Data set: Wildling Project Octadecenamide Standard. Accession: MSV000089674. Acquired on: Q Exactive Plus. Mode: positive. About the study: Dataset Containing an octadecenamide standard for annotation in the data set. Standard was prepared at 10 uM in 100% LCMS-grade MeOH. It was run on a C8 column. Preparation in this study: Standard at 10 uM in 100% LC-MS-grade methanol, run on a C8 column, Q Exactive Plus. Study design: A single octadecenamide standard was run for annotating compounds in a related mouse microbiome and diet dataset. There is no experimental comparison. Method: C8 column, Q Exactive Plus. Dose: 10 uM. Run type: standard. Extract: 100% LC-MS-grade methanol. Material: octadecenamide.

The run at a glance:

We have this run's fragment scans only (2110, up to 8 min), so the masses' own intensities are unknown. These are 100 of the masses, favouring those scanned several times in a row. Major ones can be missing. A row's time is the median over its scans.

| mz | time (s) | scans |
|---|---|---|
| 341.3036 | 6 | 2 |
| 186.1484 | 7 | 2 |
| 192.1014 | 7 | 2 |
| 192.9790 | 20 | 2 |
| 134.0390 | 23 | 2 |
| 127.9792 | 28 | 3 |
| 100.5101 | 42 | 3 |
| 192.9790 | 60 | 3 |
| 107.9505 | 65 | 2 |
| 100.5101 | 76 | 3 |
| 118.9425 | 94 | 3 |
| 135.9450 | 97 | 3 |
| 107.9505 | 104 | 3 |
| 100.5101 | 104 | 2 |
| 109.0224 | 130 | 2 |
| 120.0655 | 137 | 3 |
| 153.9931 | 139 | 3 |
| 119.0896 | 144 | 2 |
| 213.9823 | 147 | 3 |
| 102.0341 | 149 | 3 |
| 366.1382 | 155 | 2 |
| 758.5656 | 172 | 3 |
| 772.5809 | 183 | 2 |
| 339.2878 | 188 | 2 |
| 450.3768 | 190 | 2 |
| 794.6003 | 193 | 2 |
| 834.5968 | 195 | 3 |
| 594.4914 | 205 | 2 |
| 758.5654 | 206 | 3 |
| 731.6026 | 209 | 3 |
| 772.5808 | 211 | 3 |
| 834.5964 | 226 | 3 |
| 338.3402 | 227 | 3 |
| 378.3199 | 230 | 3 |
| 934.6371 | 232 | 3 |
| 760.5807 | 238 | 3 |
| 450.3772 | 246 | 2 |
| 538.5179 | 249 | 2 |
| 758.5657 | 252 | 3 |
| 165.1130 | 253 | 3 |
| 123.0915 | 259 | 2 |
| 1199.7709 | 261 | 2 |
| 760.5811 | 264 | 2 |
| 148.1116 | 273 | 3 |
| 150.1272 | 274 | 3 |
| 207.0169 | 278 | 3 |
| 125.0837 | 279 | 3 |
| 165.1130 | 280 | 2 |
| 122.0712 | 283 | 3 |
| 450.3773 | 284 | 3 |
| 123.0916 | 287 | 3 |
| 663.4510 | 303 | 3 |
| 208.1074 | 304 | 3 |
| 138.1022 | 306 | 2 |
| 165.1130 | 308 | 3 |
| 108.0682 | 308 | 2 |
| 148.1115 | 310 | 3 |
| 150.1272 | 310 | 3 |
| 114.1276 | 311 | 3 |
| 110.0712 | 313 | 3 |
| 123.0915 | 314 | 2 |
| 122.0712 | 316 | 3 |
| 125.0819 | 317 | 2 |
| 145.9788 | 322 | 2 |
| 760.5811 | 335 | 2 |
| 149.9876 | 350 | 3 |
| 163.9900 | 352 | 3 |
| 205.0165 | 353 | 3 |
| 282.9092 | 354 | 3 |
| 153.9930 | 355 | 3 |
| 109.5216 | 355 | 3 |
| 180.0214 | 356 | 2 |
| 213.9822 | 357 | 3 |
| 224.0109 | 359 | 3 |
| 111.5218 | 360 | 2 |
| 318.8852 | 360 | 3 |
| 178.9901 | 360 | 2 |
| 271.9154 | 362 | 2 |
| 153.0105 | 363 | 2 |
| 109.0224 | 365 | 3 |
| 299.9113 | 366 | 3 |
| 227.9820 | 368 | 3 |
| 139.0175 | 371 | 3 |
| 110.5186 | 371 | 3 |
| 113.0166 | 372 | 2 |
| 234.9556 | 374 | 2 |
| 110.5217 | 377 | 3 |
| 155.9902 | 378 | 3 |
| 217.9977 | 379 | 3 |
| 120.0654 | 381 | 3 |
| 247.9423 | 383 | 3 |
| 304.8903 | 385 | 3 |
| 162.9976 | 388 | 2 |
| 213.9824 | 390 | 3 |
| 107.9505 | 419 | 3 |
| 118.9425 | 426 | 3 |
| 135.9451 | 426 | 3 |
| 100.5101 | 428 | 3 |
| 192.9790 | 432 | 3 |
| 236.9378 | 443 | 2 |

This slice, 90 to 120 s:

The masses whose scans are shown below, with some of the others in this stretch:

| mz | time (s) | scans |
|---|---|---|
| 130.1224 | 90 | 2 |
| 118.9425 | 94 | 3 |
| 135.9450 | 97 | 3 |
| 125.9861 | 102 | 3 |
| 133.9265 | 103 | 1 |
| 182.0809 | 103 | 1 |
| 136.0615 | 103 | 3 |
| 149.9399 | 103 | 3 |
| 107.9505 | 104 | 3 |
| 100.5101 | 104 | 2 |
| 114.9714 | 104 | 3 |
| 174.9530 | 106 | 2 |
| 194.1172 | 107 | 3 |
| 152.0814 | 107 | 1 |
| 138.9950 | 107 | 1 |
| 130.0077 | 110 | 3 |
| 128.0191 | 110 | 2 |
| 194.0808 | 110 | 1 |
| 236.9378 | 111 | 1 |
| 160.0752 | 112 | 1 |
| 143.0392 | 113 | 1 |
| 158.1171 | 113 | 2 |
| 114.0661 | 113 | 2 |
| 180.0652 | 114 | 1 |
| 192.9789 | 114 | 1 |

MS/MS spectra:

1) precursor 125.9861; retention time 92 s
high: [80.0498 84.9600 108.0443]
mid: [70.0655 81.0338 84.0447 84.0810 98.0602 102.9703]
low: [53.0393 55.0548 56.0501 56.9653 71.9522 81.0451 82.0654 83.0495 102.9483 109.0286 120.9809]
Likely calcium adduct ion: CaC3H4NO2+.

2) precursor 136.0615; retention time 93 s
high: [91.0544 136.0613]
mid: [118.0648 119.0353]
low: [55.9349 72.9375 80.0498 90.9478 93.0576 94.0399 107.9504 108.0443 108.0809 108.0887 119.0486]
The ion is C5H6N5+.

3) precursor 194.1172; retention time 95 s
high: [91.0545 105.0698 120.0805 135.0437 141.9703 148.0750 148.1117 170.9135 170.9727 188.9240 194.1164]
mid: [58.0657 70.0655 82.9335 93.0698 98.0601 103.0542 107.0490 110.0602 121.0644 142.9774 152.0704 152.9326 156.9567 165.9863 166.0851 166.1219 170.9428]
Ion C11H16NO2+, likely [M+H]+ of C11H15NO2; structure open.
Assigned peaks: 58.0657 = C3H8N+ loss of C8H8O2; 70.0655 = C4H8N+ loss of C7H8O2; 91.0545 = C7H7+ loss of C4H9NO2; 93.0698 = C7H9+ loss of C4H7NO2; 98.0601 = C5H8NO+ loss of C6H8O; 103.0542 = C8H7+ loss of C3H9NO2; 105.0698 = C8H9+ loss of C3H7NO2; 107.0490 = C7H7O+ loss of C4H9NO; 110.0602 = C6H8NO+ loss of C5H8O; 120.0805 = C8H10N+ loss of C3H6O2; 121.0644 = C8H9O+ loss of C3H7NO; 135.0437 = C8H7O2+ loss of C3H9N; 148.0750 = C9H10NO+ loss of C2H6O; 148.1117 = C10H14N+ loss of CH2O2; 152.0704 = C8H10NO2+ loss of C3H6; 166.1219 = C10H16NO+ loss of CO; 194.1164 = precursor

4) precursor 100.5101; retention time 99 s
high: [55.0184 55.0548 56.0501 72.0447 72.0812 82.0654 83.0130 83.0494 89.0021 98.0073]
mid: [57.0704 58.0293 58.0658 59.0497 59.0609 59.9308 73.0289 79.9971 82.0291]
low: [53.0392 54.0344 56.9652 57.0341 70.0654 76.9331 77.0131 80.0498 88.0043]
Formula: undetermined. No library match.

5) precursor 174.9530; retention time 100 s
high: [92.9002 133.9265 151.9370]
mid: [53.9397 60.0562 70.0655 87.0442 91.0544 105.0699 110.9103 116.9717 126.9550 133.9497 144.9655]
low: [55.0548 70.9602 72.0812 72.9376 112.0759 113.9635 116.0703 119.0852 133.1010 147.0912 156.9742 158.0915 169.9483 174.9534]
Likely inorganic or metal-containing ion.

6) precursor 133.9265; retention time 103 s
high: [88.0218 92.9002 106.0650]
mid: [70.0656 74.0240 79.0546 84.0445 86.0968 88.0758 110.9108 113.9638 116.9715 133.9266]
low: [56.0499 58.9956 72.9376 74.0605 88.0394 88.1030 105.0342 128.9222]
Formula: undetermined. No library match.

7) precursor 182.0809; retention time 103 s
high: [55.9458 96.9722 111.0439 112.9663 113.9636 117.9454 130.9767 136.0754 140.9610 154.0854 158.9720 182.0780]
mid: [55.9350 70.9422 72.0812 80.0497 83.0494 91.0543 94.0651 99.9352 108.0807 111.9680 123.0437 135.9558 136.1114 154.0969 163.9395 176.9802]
Ion formula probably C9H12NO3+. Much of the strong signal is not assigned to this ion.

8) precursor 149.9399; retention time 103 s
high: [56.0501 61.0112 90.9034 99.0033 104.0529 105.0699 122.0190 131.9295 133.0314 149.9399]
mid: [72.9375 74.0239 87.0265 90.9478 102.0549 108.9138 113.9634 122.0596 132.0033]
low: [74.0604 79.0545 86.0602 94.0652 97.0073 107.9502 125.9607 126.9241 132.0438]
Neutral losses: H2O to 131.9295, HCl to 113.9634. Formula: undetermined. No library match.

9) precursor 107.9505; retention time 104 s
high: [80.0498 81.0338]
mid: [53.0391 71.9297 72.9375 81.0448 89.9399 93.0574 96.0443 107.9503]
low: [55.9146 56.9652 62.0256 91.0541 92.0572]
Likely iron adduct ion: FeH4O3+. A better scan would help confirm this.

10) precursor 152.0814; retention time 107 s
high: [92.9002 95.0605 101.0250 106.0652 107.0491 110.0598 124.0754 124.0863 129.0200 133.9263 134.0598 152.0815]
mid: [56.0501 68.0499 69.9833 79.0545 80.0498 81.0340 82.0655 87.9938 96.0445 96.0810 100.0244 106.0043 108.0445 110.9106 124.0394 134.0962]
Ion formula probably C7H10N3O+.

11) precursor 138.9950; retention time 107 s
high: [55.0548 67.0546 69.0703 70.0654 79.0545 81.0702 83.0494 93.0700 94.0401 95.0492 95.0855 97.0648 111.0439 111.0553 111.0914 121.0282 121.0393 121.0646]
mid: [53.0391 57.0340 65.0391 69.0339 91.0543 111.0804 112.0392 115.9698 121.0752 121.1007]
Formula: undetermined. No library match.

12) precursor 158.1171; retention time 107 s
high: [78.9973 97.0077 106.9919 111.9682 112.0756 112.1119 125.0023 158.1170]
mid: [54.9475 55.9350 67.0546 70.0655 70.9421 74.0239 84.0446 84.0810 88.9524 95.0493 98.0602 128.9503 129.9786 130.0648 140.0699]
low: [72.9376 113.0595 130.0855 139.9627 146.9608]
Ion formula probably C8H16NO2+. This spectrum alone may not be enough to confirm it. Much of the strong signal is not assigned to this ion.

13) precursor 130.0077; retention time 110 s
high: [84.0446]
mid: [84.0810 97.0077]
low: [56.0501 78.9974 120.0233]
Formula: undetermined. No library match.

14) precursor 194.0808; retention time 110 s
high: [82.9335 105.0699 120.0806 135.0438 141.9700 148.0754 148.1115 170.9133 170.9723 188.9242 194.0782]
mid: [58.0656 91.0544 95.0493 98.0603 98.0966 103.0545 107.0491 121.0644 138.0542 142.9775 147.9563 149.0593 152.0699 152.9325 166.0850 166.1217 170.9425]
Ion C10H12NO3+, likely [M+H]+ of C10H11NO3; structure open.
Possible structures for C10H11NO3 [M+H]+ (probability): N-Formyl-phenylalanine, O=CNC(Cc1ccccc1)C(=O)O (0.11); Phenylacetylglycine, O=C(O)CNC(=O)Cc1ccccc1 (0.11); not listed (0.78)
Assigned peaks: 58.0656 = C3H8N+ loss of C7H4O3; 91.0544 = C7H7+ loss of C3H5NO3; 95.0493 = C6H7O+ loss of C4H5NO2; 98.0603 = C5H8NO+ loss of C5H4O2; 103.0545 = C8H7+ loss of C2H5NO3; 105.0699 = C8H9+ loss of C2H3NO3; 107.0491 = C7H7O+ loss of C3H5NO2; 120.0806 = C8H10N+ loss of C2H2O3; 121.0644 = C8H9O+ loss of C2H3NO2; 135.0438 = C8H7O2+ loss of C2H5NO; 138.0542 = C7H8NO2+ loss of C3H4O; 148.0754 = C9H10NO+ loss of CH2O2; 149.0593 = C9H9O2+ loss of CH3NO; 152.0699 = C8H10NO2+ loss of C2H2O

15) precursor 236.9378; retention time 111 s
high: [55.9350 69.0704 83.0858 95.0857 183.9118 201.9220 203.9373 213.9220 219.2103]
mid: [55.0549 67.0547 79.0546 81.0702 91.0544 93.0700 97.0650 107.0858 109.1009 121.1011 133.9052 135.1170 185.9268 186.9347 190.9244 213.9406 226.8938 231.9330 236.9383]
Likely inorganic or metal-containing ion.

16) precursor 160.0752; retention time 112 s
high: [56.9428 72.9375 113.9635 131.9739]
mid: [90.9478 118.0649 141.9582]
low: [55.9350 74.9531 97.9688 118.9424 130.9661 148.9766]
Ion formula probably C10H10NO+. This spectrum alone may not be enough to confirm it. Much of the strong signal is not assigned to this ion.

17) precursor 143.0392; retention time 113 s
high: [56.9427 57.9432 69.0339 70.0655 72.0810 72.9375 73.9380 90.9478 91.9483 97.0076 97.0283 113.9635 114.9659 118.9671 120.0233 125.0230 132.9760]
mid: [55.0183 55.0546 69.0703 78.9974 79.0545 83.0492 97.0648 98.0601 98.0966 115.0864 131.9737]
By mass alone: 98.0601 C5H8NO+, 97.0648 C6H9O+, 83.0492 C5H7O+, 79.0545 C6H7+, 70.0655 C4H8N+, 69.0703 C5H9+, 69.0339 C4H5O+, 55.0546 C4H7+. Possible markers: 70.0655 (proline immonium). Formula: undetermined. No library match.

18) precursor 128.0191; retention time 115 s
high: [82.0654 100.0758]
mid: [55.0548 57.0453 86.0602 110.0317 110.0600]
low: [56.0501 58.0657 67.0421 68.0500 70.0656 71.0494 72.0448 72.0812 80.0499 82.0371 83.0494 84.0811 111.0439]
By mass alone: 57.0453 C2H5N2+. Formula: undetermined. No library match.

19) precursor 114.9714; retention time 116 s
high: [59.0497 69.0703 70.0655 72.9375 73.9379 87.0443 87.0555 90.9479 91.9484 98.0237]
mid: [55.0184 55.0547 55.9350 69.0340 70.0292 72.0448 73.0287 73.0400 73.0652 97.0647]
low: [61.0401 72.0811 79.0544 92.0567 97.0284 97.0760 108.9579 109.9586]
Formula: undetermined. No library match.

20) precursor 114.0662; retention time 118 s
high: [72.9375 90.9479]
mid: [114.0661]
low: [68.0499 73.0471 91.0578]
Ion formula probably C4H8N3O+. This spectrum alone may not be enough to confirm it. Much of the strong signal is not assigned to this ion.

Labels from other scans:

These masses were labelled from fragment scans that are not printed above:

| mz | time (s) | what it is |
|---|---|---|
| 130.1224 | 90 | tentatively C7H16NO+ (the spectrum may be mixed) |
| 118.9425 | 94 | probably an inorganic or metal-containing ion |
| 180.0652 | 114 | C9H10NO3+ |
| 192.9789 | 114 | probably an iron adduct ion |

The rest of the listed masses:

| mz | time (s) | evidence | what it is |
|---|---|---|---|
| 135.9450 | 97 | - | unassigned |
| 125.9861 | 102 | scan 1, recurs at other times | probably a calcium adduct ion (perhaps background, or a peak's tail) |
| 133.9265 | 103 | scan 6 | unassigned |
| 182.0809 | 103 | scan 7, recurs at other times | tentatively C9H12NO3+ (the spectrum may be mixed) (perhaps background, or a peak's tail) |
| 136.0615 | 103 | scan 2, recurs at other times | probably C5H6N5+ (perhaps background, or a peak's tail) |
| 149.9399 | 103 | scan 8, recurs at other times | unassigned (perhaps background, or a peak's tail) |
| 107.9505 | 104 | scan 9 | probably an iron adduct ion |
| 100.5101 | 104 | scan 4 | unassigned |
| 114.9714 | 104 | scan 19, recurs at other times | unassigned (perhaps background, or a peak's tail) |
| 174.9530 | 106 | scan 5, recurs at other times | probably an inorganic or metal-containing ion (perhaps background, or a peak's tail) |
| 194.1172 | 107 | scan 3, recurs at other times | probably C11H15NO2 [M+H]+ (perhaps background, or a peak's tail) |
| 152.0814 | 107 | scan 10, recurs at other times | tentatively C7H10N3O+ (perhaps background, or a peak's tail) |
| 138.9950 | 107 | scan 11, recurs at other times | unassigned (perhaps background, or a peak's tail) |
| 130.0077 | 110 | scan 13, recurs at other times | unassigned (perhaps background, or a peak's tail) |
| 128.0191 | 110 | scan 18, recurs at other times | unassigned (perhaps background, or a peak's tail) |
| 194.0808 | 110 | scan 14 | probably C10H11NO3 [M+H]+ |
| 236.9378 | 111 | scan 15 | probably an inorganic or metal-containing ion |
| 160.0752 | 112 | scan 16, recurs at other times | tentatively C10H10NO+ (the spectrum may be mixed) (perhaps background, or a peak's tail) |
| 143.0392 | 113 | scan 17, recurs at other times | unassigned (perhaps background, or a peak's tail) |
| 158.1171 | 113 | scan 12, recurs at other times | tentatively C8H16NO2+ (the spectrum may be mixed) (perhaps background, or a peak's tail) |
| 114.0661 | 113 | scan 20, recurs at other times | tentatively C4H8N3O+ (the spectrum may be mixed) (perhaps background, or a peak's tail) |